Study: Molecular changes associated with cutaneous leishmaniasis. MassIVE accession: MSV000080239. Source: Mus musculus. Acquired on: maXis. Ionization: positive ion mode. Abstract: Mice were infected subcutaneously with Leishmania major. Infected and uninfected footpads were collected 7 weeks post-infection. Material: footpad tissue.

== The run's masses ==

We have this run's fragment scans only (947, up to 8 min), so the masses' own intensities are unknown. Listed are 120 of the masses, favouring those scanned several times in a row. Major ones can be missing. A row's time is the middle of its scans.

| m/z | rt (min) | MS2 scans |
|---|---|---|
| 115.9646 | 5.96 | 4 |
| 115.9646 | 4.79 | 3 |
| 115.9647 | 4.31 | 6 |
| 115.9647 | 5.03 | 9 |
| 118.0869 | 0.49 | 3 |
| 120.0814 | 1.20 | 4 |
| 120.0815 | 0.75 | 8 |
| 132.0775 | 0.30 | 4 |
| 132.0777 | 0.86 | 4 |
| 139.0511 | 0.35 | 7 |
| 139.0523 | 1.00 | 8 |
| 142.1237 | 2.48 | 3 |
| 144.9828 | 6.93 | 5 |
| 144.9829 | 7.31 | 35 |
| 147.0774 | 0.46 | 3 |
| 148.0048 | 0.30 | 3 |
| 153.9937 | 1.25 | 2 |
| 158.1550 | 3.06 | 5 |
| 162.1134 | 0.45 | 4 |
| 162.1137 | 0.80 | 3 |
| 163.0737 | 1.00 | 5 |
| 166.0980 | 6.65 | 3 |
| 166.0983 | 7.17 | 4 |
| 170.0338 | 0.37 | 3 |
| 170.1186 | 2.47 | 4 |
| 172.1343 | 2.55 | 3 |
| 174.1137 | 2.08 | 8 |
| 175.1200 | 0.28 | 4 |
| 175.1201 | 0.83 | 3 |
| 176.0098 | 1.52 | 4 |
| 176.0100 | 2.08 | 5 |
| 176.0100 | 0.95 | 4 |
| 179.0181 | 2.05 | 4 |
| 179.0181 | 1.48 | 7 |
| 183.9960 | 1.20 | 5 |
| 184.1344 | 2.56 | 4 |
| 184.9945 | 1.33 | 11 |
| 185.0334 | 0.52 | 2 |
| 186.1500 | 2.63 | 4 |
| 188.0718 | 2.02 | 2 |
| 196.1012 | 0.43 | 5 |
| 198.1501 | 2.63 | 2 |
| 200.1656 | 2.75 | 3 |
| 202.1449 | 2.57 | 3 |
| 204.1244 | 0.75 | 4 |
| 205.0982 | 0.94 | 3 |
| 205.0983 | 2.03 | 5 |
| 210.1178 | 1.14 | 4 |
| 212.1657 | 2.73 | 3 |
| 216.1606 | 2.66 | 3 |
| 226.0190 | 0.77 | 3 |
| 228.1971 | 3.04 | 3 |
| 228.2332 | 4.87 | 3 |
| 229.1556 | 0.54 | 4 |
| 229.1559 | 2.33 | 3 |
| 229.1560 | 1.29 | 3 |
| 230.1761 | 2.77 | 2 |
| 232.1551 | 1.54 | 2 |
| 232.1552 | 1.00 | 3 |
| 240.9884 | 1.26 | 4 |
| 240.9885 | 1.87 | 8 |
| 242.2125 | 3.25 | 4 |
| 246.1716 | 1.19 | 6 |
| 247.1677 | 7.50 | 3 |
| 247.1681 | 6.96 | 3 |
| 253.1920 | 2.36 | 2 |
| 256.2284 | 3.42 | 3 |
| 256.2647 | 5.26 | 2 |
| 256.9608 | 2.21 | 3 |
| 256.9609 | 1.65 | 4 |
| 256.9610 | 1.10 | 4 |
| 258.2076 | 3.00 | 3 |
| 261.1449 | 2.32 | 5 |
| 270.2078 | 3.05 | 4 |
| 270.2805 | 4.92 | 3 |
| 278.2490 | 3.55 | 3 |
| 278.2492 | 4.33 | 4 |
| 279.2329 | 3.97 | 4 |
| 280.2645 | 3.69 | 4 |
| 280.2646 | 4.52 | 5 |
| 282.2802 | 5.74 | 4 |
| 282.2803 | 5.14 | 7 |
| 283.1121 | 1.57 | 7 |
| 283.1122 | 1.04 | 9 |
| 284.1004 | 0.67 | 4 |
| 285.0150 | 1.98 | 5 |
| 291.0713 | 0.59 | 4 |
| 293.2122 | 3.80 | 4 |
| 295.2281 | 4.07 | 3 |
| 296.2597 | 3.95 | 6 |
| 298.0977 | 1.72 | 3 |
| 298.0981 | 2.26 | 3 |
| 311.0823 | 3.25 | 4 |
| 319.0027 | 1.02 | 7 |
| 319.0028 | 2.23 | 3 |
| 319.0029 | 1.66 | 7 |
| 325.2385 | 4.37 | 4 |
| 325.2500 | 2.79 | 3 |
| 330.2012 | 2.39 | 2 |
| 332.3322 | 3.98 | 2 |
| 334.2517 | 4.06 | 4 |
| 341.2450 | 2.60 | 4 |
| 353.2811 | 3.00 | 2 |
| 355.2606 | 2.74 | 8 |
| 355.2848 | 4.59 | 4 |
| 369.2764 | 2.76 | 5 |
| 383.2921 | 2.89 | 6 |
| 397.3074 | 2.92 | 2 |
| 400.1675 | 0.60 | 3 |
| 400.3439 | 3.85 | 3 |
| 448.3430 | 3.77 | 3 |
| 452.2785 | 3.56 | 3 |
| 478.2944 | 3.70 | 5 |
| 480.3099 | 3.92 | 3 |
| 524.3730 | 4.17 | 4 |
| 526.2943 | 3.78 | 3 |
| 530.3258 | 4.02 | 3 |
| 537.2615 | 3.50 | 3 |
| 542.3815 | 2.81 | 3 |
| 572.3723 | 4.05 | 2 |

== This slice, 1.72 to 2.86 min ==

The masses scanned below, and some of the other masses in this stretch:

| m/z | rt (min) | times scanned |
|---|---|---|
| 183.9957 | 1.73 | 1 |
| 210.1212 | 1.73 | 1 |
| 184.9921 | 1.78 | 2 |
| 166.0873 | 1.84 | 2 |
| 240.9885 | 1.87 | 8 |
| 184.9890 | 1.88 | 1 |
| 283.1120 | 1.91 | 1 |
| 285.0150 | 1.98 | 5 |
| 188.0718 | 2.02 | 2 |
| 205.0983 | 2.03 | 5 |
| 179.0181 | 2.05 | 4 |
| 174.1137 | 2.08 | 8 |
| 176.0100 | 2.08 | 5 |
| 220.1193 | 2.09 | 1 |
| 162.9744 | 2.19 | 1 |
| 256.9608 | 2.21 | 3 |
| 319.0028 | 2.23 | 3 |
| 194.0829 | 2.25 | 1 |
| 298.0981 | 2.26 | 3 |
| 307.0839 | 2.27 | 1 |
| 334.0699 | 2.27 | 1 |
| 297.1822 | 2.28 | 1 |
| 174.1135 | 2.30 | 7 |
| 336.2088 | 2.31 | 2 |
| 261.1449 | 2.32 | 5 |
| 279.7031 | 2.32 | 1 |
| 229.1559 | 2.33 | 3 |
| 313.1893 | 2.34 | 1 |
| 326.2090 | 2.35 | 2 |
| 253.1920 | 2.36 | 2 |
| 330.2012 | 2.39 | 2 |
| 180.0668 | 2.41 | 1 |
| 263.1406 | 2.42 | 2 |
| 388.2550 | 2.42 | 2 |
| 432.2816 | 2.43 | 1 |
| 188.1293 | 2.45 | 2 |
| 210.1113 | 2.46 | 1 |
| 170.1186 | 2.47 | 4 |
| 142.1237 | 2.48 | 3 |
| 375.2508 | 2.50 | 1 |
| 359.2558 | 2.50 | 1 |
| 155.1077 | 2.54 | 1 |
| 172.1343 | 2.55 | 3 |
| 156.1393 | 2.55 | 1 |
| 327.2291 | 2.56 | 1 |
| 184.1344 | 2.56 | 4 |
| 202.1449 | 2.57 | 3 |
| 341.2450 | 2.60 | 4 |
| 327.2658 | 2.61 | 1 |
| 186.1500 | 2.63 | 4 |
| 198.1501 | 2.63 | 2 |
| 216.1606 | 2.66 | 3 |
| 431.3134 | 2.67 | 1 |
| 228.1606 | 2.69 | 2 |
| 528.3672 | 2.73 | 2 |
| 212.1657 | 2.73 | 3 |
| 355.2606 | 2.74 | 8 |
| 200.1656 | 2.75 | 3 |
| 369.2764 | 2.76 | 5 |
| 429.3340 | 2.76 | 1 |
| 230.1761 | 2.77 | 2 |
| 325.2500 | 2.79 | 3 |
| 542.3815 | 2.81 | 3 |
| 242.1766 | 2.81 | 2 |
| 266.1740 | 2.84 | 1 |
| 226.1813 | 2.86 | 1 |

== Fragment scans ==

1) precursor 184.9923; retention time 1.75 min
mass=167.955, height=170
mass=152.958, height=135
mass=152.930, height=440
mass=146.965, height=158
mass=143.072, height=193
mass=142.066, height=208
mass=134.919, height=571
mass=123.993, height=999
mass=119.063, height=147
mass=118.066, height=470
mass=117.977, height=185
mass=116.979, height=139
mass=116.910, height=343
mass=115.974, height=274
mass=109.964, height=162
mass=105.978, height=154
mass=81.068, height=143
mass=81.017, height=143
No annotation.

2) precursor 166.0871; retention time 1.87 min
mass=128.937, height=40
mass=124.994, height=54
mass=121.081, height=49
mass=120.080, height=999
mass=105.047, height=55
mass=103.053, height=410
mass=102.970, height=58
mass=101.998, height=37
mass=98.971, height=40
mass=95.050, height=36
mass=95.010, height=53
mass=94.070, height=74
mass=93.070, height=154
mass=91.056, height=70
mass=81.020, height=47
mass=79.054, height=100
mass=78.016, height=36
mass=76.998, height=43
[M+H]+ of C9H11NO2, probably Phenylalanine, NC(Cc1ccccc1)C(=O)O. Likely class: Carboxylic acids and derivatives.
Fragment ions:
  120.080: C8H10N+ phenylalanine immonium
  103.053: C8H7+ (loss of CH5NO2)
  93.070: C7H9+ from *Cc1ccccc1
  79.054: C6H7+ from *c1ccccc1
Possible structures for C9H11NO2 [M+H]+ (probability):
  Phenylalanine, NC(Cc1ccccc1)C(=O)O 0.74
  something else 0.26

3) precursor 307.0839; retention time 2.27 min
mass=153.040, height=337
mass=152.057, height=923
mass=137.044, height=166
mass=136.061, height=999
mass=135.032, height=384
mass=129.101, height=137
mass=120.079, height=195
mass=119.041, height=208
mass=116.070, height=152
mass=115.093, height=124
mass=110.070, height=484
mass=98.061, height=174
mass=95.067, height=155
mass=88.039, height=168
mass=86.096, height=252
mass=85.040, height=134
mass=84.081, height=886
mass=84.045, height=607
Small ions: 116.070 C5H10NO2+, 88.039 C3H6NO2+, 86.096 C5H12N+, 85.040 C3H5N2O+, 84.081 C5H10N+, 84.045 C4H6NO+. Often a marker: 86.096 (leucine or isoleucine immonium), 84.081 (lysine or pipecolate immonium), 84.045 (glutamate or glutamine fragment); isomers are possible.

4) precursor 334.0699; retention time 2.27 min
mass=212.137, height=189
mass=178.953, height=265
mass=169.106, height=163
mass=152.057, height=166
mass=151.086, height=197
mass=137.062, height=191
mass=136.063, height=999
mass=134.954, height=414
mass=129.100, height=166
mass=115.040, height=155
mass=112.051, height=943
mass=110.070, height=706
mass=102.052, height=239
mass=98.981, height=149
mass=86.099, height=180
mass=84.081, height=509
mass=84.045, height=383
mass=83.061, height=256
Small ions: 84.081 C5H10N+, 84.045 C4H6NO+, 83.061 C4H7N2+. Often a marker: 84.081 (lysine or pipecolate immonium), 84.045 (glutamate or glutamine fragment); isomers are possible.

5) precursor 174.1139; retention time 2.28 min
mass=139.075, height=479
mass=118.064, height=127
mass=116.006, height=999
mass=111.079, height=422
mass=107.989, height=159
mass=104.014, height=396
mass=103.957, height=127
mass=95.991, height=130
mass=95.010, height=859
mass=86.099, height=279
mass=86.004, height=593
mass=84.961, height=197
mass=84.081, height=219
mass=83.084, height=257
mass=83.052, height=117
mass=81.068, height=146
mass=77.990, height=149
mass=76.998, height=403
Best ion formula, uncertain: C8H16NO3+. Some main peaks are unassigned, so the spectrum may be mixed.

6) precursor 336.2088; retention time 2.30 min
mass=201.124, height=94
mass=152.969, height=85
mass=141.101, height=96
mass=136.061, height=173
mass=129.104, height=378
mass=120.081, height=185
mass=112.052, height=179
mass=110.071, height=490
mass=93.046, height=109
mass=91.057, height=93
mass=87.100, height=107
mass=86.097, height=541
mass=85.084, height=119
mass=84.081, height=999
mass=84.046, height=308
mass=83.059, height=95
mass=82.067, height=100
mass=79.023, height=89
Small ions: 129.104 C6H13N2O+, 120.081 C8H10N+, 86.097 C5H12N+, 84.081 C5H10N+, 84.046 C4H6NO+, 82.067 C5H8N+. Often a marker: 120.081 (phenylalanine immonium), 86.097 (leucine or isoleucine immonium), 84.081 (lysine or pipecolate immonium); isomers are possible.

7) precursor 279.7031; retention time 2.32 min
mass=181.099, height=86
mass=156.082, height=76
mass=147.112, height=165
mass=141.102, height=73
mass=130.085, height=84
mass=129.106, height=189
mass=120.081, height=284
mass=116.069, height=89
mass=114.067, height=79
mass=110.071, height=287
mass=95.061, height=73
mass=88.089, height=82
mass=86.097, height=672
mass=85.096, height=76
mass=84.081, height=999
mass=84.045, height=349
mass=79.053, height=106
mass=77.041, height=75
No annotation.

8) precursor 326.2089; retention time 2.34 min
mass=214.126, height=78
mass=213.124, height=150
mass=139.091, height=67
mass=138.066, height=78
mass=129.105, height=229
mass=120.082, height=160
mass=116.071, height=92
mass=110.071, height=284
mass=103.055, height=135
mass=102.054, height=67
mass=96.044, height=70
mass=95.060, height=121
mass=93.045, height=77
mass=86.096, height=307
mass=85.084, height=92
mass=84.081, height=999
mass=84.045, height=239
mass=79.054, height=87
Small ions: 120.082 C8H10N+, 116.071 C5H10NO2+, 103.055 C8H7+, 102.054 C4H8NO2+, 86.096 C5H12N+, 84.081 C5H10N+, 84.045 C4H6NO+, 79.054 C6H7+. Often a marker: 120.082 (phenylalanine immonium), 86.096 (leucine or isoleucine immonium), 84.081 (lysine or pipecolate immonium); isomers are possible. Candidate ion formulas, none certain: C16H28N3O4+, score 0.19.

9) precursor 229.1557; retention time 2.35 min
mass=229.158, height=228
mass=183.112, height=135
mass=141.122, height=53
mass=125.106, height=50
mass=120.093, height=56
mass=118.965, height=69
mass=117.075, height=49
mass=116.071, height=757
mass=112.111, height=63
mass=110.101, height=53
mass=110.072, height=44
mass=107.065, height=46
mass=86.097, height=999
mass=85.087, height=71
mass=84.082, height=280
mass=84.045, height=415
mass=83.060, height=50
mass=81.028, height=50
Likely formula C11H20N2O3 ([M+H]+, ion C11H21N2O3+).
Fragment ions:
  183.112: C9H15N2O2+ (loss of C2H6O)
  125.106: C7H13N2+ (loss of C4H8O3)
  116.071: C5H10NO2+ (loss of C6H11NO)
  112.111: C7H14N+ (loss of C4H7NO3)
  86.097: C5H12N+ (loss of C6H9NO3)
  84.082: C5H10N+ (loss of C6H11NO3)
  84.045: C4H6NO+ (loss of C7H15NO2)
  83.060: C4H7N2+ (loss of C7H14O3)
Possible structures for C11H20N2O3 [M+H]+ (probability):
  Leucylproline, CC(C)CC(N)C(=O)N1CCCC1C(=O)O 0.07
  H-Ile-Pro-OH, CCC(C)C(N)C(=O)N1CCCC1C(=O)O 0.04
  something else 0.89

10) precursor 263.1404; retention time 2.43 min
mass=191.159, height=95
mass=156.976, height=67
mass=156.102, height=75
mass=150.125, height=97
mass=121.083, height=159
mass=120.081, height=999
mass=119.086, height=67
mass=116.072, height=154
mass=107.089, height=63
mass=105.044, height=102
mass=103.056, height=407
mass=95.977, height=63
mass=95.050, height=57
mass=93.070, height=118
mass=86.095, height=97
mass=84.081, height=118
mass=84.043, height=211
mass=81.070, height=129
Best ion formula, uncertain: C14H19N2O3+. Likely class: Carboxylic acids and derivatives.
Fragment ions:
  156.102: C8H14NO2+ (loss of C6H5NO)
  120.081: C8H10N+ (loss of C6H9NO3)
  119.086: C9H11+ (loss of C5H8N2O3)
  116.072: C5H10NO2+ (loss of C9H9NO)
  105.044: C6H5N2+ (loss of C8H14O3)
  103.056: C8H7+ (loss of C6H12N2O3)
  95.050: C6H7O+ (loss of C8H12N2O2)
  93.070: C7H9+ (loss of C7H10N2O3)
  84.081: C5H10N+ (loss of C9H9NO3)
  81.070: C6H9+ (loss of C8H10N2O3)

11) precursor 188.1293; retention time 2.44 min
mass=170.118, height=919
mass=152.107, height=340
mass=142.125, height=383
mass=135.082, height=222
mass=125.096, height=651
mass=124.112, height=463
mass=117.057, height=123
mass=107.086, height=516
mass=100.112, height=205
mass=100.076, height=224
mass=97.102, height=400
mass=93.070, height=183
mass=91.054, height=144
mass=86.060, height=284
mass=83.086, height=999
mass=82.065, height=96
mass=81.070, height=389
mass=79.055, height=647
The ion is C9H18NO3+. Likely class: Fatty Acyls.
Fragment ions:
  170.118: C9H16NO2+ (loss of H2O)
  152.107: C9H14NO+ (loss of 2 H2O)
  125.096: C8H13O+ (loss of CH5NO2)
  124.112: C8H14N+ (loss of CH2O2 + H2O)
  107.086: C8H11+
  100.112: C6H14N+ (loss of C3H4O3)
  100.076: C5H10NO+ (loss of C4H8O2)
  97.102: C7H13+ (loss of C2H5NO3)
  93.070: C7H9+
  91.054: C7H7+
  86.060: C4H8NO+ (loss of C5H10O2)
  83.086: C6H11+ (loss of C3H7NO3)
  82.065: C5H8N+ (loss of C4H10O3)
  81.070: C6H9+ (loss of C3H9NO3)
  79.055: C6H7+

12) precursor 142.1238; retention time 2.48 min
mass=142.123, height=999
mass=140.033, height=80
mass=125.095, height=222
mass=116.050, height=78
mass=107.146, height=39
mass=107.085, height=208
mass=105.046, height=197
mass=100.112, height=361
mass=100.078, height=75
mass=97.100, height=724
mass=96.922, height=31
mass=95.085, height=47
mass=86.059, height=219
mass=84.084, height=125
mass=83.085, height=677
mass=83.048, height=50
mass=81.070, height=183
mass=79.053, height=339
The ion is C8H16NO+.
Fragment ions:
  142.123: precursor
  125.095: C8H13O+ (loss of NH3)
  107.085: C8H11+ (loss of H2O + NH3)
  100.112: C6H14N+ (loss of C2H2O)
  97.100: C7H13+ (loss of CH3NO)
  95.085: C7H11+ (loss of CH5NO)
  86.059: C4H8NO+ (loss of C4H8)
  83.085: C6H11+ (loss of C2H5NO)
  83.048: C5H7O+ (loss of C3H9N)
  81.070: C6H9+ (loss of C2H7NO)
  79.053: C6H7+

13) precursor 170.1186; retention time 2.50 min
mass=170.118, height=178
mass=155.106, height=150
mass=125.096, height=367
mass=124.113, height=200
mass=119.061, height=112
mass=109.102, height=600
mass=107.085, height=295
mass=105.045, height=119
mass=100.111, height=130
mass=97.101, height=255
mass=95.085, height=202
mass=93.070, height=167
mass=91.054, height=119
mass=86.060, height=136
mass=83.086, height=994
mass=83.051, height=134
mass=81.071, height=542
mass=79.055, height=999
The ion is C9H16NO2+.
Fragment ions:
  170.118: precursor
  125.096: C8H13O+ (loss of CH3NO)
  124.113: C8H14N+ (loss of CH2O2)
  109.102: C8H13+ (loss of CH3NO2)
  107.085: C8H11+ (loss of CH5NO2)
  100.111: C6H14N+ (loss of C3H2O2)
  97.101: C7H13+ (loss of C2H3NO2)
  95.085: C7H11+ (loss of C2H5NO2)
  93.070: C7H9+ (loss of C2H7NO2)
  91.054: C7H7+
  86.060: C4H8NO+ (loss of C5H8O)
  83.086: C6H11+ (loss of C3H5NO2)
  81.071: C6H9+ (loss of C3H7NO2)
  79.055: C6H7+ (loss of C3H9NO2)

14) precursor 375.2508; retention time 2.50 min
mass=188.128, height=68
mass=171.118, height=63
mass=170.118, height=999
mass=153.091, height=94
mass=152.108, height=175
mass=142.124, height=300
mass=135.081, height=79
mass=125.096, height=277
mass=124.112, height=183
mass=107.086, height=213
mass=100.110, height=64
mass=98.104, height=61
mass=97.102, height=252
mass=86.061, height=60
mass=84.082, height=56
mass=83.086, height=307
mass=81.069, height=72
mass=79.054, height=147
The ion is C18H35N2O6+.
Fragment ions:
  188.128: C9H18NO3+ (loss of C9H17NO3)
  171.118: C13H15+
  170.118: C9H16NO2+
  153.091: C9H13O2+
  152.108: C9H14NO+
  142.124: C8H16NO+
  135.081: C9H11O+
  125.096: C8H13O+
  124.112: C8H14N+
  107.086: C8H11+
  97.102: C7H13+
  86.061: C4H8NO+
  84.082: C5H10N+
  83.086: C6H11+
  81.069: C6H9+
  79.054: C6H7+

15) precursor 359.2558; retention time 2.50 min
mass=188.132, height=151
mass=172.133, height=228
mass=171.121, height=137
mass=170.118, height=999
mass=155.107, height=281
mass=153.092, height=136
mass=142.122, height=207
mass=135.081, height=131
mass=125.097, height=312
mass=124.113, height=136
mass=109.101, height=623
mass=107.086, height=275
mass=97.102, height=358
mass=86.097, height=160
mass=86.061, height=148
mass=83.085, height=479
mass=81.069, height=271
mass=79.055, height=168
The ion is C18H35N2O5+. This ion alone may not settle the call.
Fragment ions:
  172.133: C9H18NO2+ (loss of C9H17NO3)
  170.118: C9H16NO2+ (loss of C9H19NO3)
  155.107: C9H15O2+
  153.092: C9H13O2+
  142.122: C8H16NO+
  135.081: C9H11O+
  125.097: C8H13O+
  124.113: C8H14N+
  109.101: C8H13+
  107.086: C8H11+
  97.102: C7H13+
  86.097: C5H12N+
  86.061: C4H8NO+
  83.085: C6H11+
  81.069: C6H9+
  79.055: C6H7+

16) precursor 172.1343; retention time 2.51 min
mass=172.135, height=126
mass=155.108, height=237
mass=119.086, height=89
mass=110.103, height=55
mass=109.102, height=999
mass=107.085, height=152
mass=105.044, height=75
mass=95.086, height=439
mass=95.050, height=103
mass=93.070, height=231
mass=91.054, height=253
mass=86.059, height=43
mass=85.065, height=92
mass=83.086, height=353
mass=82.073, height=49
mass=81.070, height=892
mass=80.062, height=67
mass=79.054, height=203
Likely formula C9H14O2 ([M+NH4]+, ion C9H18NO2+).
Fragment ions:
  172.135: precursor
  155.108: C9H15O2+ (loss of NH3)
  119.086: C9H11+ (loss of 2 H2O + NH3)
  109.102: C8H13+ (loss of CH5NO2)
  107.085: C8H11+
  95.086: C7H11+ (loss of C2H7NO2)
  95.050: C6H7O+
  93.070: C7H9+
  91.054: C7H7+
  85.065: C5H9O+ (loss of C4H9NO)
  83.086: C6H11+ (loss of C3H7NO2)
  81.070: C6H9+ (loss of C3H9NO2)
  79.054: C6H7+

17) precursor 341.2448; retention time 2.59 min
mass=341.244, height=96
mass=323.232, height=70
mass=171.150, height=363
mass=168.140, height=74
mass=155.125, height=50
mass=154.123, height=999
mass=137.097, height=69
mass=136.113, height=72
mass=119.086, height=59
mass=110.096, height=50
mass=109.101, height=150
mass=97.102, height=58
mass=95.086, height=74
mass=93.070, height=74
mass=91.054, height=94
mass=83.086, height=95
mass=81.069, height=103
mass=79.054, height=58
Likely formula C18H32N2O4 ([M+H]+, ion C18H33N2O4+).
Fragment ions:
  341.244: precursor
  323.232: C18H31N2O3+ (loss of H2O)
  171.150: C9H19N2O+ (loss of C9H14O3)
  168.140: C10H18NO+ (loss of C8H15NO3)
  154.123: C9H16NO+ (loss of C9H17NO3)
  137.097: C9H13O+
  136.113: C9H14N+
  119.086: C9H11+
  110.096: C7H12N+
  109.101: C8H13+
  97.102: C7H13+
  95.086: C7H11+
  93.070: C7H9+
  91.054: C7H7+
  83.086: C6H11+
  81.069: C6H9+
  79.054: C6H7+

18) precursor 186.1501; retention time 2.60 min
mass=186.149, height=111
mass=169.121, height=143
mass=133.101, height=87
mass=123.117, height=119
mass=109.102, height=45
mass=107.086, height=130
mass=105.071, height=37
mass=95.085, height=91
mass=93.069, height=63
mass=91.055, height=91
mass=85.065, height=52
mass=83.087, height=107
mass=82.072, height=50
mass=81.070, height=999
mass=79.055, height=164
The ion is C10H20NO2+.
Fragment ions:
  186.149: precursor
  169.121: C10H17O2+ (loss of NH3)
  133.101: C10H13+ (loss of 2 H2O + NH3)
  123.117: C9H15+ (loss of CH5NO2)
  109.102: C8H13+ (loss of C2H7NO2)
  107.086: C8H11+
  95.085: C7H11+ (loss of C3H9NO2)
  93.069: C7H9+
  91.055: C7H7+
  85.065: C5H9O+ (loss of C5H11NO)
  83.087: C6H11+ (loss of C4H9NO2)
  81.070: C6H9+ (loss of C4H11NO2)
  79.055: C6H7+

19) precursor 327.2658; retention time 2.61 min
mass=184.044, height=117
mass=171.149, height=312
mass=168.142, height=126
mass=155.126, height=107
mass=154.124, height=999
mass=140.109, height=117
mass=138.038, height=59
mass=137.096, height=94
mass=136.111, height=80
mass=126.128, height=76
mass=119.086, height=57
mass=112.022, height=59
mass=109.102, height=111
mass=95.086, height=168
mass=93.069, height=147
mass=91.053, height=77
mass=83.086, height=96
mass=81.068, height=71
Small ions: 126.128 C8H16N+, 119.086 C9H11+, 109.102 C8H13+, 95.086 C7H11+, 83.086 C6H11+. Candidate ion formulas, none certain: C18H35N2O3+, score 0.50.

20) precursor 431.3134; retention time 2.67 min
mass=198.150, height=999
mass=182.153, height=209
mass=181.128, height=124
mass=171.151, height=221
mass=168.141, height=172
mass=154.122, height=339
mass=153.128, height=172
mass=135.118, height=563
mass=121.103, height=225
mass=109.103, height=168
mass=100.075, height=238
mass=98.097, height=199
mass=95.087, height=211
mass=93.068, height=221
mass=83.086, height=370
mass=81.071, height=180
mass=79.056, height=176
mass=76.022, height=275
The ion is C22H43N2O6+. This ion alone may not settle the call.
Fragment ions:
  198.150: C11H20NO2+
  182.153: C11H20NO+
  154.122: C9H16NO+
  153.128: C10H17O+
  135.118: C10H15+
  109.103: C8H13+
  100.075: C5H10NO+
  98.097: C6H12N+
  95.087: C7H11+
  83.086: C6H11+
  81.071: C6H9+

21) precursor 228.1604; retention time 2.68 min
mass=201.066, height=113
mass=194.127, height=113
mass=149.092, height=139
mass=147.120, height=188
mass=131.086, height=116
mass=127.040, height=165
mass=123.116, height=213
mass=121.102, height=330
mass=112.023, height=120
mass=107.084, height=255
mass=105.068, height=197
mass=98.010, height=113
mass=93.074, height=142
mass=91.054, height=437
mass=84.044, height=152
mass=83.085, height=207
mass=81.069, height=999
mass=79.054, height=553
The ion is C12H22NO3+.
Fragment ions:
  131.086: C10H11+
  127.040: C6H7O3+ (loss of C6H15N)
  123.116: C9H15+ (loss of C3H7NO3)
  121.102: C9H13+ (loss of C3H9NO3)
  91.054: C7H7+
  84.044: C4H6NO+ (loss of C8H16O2)
  83.085: C6H11+ (loss of C6H11NO3)
  81.069: C6H9+ (loss of C6H13NO3)
  79.054: C6H7+ (loss of C6H15NO3)

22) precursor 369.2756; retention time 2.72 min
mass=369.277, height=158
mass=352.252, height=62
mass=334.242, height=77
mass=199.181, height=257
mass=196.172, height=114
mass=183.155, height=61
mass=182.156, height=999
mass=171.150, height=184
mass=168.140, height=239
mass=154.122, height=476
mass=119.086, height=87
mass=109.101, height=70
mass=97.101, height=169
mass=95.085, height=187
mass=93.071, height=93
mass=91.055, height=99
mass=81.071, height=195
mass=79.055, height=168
Best ion formula, uncertain: C20H37N2O4+. This scan alone may not settle the call.
Fragment ions:
  369.277: precursor
  352.252: C20H34NO4+ (loss of NH3)
  199.181: C11H23N2O+ (loss of C9H14O3)
  182.156: C11H20NO+ (loss of C9H17NO3)
  171.150: C9H19N2O+ (loss of C11H18O3)
  154.122: C9H16NO+
  119.086: C9H11+
  109.101: C8H13+
  97.101: C7H13+
  95.085: C7H11+
  93.071: C7H9+
  91.055: C7H7+
  81.071: C6H9+
  79.055: C6H7+
Possible structures for C20H36N2O4 [M+H]+ (probability):
  NCC1(CC(=O)OCCOC(=O)CC2(CN)CCCCC2)CCCCC1 0.24
  something else 0.76

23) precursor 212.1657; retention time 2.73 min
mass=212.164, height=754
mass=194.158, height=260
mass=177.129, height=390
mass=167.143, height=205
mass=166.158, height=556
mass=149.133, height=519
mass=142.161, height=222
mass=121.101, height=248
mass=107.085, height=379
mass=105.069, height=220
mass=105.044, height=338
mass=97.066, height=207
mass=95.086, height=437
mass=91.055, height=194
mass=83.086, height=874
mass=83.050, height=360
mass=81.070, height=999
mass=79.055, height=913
The ion is C12H22NO2+.
Fragment ions:
  212.164: precursor
  177.129: C12H17O+ (loss of H2O + NH3)
  167.143: C11H19O+ (loss of CH3NO)
  166.158: C11H20N+ (loss of CH2O2)
  149.133: C11H17+ (loss of CH5NO2)
  121.101: C9H13+ (loss of C3H9NO2)
  107.085: C8H11+ (loss of C4H11NO2)
  105.069: C8H9+
  97.066: C6H9O+ (loss of C6H13NO)
  95.086: C7H11+ (loss of C5H11NO2)
  91.055: C7H7+
  83.086: C6H11+ (loss of C6H11NO2)
  83.050: C5H7O+ (loss of C7H15NO)
  81.070: C6H9+ (loss of C6H13NO2)
  79.055: C6H7+ (loss of C6H15NO2)

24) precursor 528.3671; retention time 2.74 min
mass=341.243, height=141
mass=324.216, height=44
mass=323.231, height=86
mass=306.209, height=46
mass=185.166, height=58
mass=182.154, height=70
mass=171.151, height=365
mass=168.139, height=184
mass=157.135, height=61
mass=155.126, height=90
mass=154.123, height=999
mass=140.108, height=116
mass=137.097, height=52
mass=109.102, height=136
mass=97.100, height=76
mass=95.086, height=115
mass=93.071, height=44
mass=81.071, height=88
Small ions: 171.151 C9H19N2O+, 157.135 C8H17N2O+, 140.108 C8H14NO+, 109.102 C8H13+, 97.100 C7H13+, 95.086 C7H11+, 81.071 C6H9+.

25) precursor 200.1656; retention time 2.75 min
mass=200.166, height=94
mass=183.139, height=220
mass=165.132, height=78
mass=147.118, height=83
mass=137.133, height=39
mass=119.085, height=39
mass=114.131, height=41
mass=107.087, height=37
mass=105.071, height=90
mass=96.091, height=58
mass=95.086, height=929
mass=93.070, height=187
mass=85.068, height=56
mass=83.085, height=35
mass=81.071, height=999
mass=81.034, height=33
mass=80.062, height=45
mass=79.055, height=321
Best ion formula, uncertain: C11H22NO2+.
Fragment ions:
  200.166: precursor
  183.139: C11H19O2+ (loss of NH3)
  147.118: C11H15+ (loss of 2 H2O + NH3)
  105.071: C8H9+
  95.086: C7H11+ (loss of C4H11NO2)
  93.070: C7H9+
  81.071: C6H9+ (loss of C5H13NO2)
  79.055: C6H7+

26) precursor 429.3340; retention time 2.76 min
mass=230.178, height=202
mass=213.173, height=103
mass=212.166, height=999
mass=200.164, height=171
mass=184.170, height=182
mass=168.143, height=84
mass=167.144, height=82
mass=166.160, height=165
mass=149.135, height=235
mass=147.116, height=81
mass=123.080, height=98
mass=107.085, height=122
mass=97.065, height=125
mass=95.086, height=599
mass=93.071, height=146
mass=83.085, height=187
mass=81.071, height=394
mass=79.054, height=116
Candidate ion formulas, none certain: C23H45N2O5+, score 0.50. If right, neutral C23H44N2O5, [M+H]+. Under C23H45N2O5+: assigned product ions: 212.166 C12H22NO2+, 200.164 C11H22NO2+, 184.170 C11H22NO+, 167.144 C11H19O+, 166.160 C11H20N+, 147.116 C11H15+, 123.080 C8H11O+, 107.085 C8H11+, 97.065 C6H9O+, 95.086 C7H11+, 93.071 C7H9+, 83.085 C6H11+, 81.071 C6H9+, 79.054 C6H7+.

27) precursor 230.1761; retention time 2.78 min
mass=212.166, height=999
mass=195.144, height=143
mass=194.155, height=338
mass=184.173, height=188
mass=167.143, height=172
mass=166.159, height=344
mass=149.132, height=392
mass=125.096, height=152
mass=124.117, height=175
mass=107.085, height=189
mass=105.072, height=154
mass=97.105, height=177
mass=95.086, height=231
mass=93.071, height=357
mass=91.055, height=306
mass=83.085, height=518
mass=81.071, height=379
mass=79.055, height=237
The ion is C12H24NO3+.
Fragment ions:
  212.166: C12H22NO2+ (loss of H2O)
  194.155: C12H20NO+ (loss of 2 H2O)
  167.143: C11H19O+ (loss of CH5NO2)
  166.159: C11H20N+ (loss of CH2O2 + H2O)
  149.132: C11H17+
  125.096: C8H13O+ (loss of C4H11NO2)
  107.085: C8H11+
  95.086: C7H11+ (loss of C5H13NO3)
  93.071: C7H9+
  91.055: C7H7+
  83.085: C6H11+ (loss of C6H13NO3)
  81.071: C6H9+ (loss of C6H15NO3)
  79.055: C6H7+

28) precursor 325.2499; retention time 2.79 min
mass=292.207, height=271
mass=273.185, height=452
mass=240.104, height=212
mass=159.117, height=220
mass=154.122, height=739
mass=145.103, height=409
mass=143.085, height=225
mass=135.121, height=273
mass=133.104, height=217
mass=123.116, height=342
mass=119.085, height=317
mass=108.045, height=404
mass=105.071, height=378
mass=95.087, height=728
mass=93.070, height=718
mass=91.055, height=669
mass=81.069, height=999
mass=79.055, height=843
Best ion formula, uncertain: C18H33N2O3+.
Fragment ions:
  159.117: C12H15+
  154.122: C9H16NO+ (loss of C9H17NO2)
  143.085: C11H11+
  123.116: C9H15+
  119.085: C9H11+
  108.045: C6H6NO+
  105.071: C8H9+
  95.087: C7H11+
  93.070: C7H9+
  91.055: C7H7+
  81.069: C6H9+
  79.055: C6H7+

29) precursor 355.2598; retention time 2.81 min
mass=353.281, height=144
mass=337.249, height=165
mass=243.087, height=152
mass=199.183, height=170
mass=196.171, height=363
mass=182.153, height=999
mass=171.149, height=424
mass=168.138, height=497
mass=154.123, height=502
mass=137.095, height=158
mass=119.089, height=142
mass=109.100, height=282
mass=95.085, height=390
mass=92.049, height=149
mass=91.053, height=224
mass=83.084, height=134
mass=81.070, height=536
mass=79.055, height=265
Best ion formula, uncertain: C19H35N2O4+.
Fragment ions:
  337.249: C19H33N2O3+ (loss of H2O)
  196.171: C12H22NO+ (loss of C7H13NO3)
  182.153: C11H20NO+ (loss of C8H15NO3)
  171.149: C9H19N2O+ (loss of C10H16O3)
  168.138: C10H18NO+ (loss of C9H17NO3)
  154.123: C9H16NO+
  137.095: C9H13O+
  109.100: C8H13+
  95.085: C7H11+
  92.049: C6H6N+
  83.084: C6H11+
  81.070: C6H9+
  79.055: C6H7+

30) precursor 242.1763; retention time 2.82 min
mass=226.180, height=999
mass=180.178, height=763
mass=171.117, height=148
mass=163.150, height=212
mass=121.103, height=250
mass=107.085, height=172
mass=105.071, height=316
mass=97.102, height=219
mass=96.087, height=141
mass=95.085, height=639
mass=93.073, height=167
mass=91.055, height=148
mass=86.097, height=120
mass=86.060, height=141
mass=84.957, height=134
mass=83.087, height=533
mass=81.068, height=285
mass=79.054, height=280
Best ion formula, uncertain: C13H24NO3+.
Fragment ions:
  171.117: C13H15+
  121.103: C9H13+ (loss of C4H11NO3)
  107.085: C8H11+ (loss of C5H13NO3)
  105.071: C8H9+
  97.102: C7H13+ (loss of C6H11NO3)
  95.085: C7H11+ (loss of C6H13NO3)
  91.055: C7H7+
  86.097: C5H12N+ (loss of C8H12O3)
  86.060: C4H8NO+ (loss of C9H16O2)
  83.087: C6H11+ (loss of C7H13NO3)
  79.054: C6H7+ (loss of C7H17NO3)

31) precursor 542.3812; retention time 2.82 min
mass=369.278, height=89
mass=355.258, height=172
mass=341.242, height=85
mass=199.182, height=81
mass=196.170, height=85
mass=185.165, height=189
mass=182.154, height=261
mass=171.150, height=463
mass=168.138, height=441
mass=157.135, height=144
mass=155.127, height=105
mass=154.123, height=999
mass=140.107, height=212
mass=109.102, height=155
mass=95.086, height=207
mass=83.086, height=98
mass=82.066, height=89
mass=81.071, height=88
Small ions: 157.135 C8H17N2O+, 109.102 C8H13+, 95.086 C7H11+, 83.086 C6H11+, 82.066 C5H8N+, 81.071 C6H9+. Candidate ion formulas, none certain: C28H52N3O7+, score 0.12.

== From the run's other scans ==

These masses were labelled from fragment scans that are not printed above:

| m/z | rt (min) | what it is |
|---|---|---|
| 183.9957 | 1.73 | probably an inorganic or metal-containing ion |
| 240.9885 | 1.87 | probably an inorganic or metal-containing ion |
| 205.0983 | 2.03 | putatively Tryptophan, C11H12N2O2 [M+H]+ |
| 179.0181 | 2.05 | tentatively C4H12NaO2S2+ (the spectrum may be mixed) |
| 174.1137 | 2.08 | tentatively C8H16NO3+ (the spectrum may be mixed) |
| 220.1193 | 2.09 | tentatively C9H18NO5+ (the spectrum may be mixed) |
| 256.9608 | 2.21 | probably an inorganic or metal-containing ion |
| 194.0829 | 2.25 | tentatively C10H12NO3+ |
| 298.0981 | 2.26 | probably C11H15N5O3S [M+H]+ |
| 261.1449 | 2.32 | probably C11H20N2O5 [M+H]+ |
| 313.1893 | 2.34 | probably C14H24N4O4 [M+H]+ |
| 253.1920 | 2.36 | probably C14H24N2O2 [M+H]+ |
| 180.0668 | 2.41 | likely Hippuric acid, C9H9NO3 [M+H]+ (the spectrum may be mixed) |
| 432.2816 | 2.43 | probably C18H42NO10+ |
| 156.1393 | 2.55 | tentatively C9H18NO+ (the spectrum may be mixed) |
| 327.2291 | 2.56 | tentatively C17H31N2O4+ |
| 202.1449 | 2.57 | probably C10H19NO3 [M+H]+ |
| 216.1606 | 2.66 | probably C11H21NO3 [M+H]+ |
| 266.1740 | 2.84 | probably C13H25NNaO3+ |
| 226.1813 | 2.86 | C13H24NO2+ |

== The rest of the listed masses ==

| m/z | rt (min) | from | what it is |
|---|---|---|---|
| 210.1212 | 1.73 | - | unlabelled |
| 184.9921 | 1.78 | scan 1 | unlabelled |
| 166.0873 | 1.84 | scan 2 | likely Phenylalanine, C9H11NO2 [M+H]+ |
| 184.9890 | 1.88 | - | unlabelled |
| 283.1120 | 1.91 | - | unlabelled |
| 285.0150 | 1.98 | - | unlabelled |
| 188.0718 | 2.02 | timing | probably [M+H-NH3]+ of the molecule that gives 205.0983 (putatively Tryptophan) |
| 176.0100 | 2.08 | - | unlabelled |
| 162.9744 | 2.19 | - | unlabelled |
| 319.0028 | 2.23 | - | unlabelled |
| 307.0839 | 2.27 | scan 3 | unlabelled |
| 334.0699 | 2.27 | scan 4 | unlabelled |
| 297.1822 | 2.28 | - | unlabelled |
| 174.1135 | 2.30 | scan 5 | tentatively C8H16NO3+ (the spectrum may be mixed) |
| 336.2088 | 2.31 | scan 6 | unlabelled |
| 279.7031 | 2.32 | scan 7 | unlabelled |
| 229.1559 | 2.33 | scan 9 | probably C11H20N2O3 [M+H]+ |
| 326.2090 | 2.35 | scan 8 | unlabelled |
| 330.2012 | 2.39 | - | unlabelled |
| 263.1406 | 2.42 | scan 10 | tentatively C14H19N2O3+ |
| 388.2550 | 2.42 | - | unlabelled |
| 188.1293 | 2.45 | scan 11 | C9H18NO3+ |
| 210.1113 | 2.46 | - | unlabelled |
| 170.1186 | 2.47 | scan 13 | C9H16NO2+ |
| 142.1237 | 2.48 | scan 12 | C8H16NO+ |
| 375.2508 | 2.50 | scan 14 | C18H35N2O6+ |
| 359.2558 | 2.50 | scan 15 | probably C18H35N2O5+ |
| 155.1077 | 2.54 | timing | probably [M+H]+ of the molecule that gives 172.1343 (C9H14O2) |
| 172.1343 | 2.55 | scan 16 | probably C9H14O2 [M+NH4]+ |
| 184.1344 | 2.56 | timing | probably [M+H-H2O]+ of the molecule that gives 202.1449 (C10H19NO3) |
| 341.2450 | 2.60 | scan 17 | probably C18H32N2O4 [M+H]+ |
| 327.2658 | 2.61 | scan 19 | unlabelled |
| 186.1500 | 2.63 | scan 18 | C10H20NO2+ |
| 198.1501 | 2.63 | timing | probably [M+H-H2O]+ of the molecule that gives 216.1606 (C11H21NO3) |
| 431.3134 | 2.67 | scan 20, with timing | probably [2M+H]+ of the molecule that gives 216.1606 (C11H21NO3) |
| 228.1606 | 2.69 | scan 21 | C12H22NO3+ |
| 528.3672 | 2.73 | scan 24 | unlabelled |
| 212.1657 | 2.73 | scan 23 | C12H22NO2+ |
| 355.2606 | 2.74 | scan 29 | tentatively C19H35N2O4+ |
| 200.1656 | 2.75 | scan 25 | tentatively C11H22NO2+ |
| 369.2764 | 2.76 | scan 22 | tentatively C20H37N2O4+ |
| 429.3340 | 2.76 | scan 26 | unlabelled |
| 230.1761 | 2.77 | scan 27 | C12H24NO3+ |
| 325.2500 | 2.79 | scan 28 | tentatively C18H33N2O3+ |
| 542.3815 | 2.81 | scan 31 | unlabelled |
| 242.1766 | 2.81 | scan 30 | tentatively C13H24NO3+ |

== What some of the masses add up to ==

- At 2.03 min, 2 masses probably come from one molecule, putatively Tryptophan (C11H12N2O2): 205.0983 [M+H]+ and 188.0718 [M+H-NH3]+.
- At 2.55 min, 2 masses probably come from one molecule, C9H14O2: 172.1343 [M+NH4]+ and 155.1077 [M+H]+.
- At 2.57 min, 2 masses probably come from one molecule, C10H19NO3: 202.1449 [M+H]+ and 184.1344 [M+H-H2O]+.
- At 2.66 min, 3 masses probably come from one molecule, C11H21NO3: 216.1606 [M+H]+, 198.1501 [M+H-H2O]+ and 431.3134 [2M+H]+.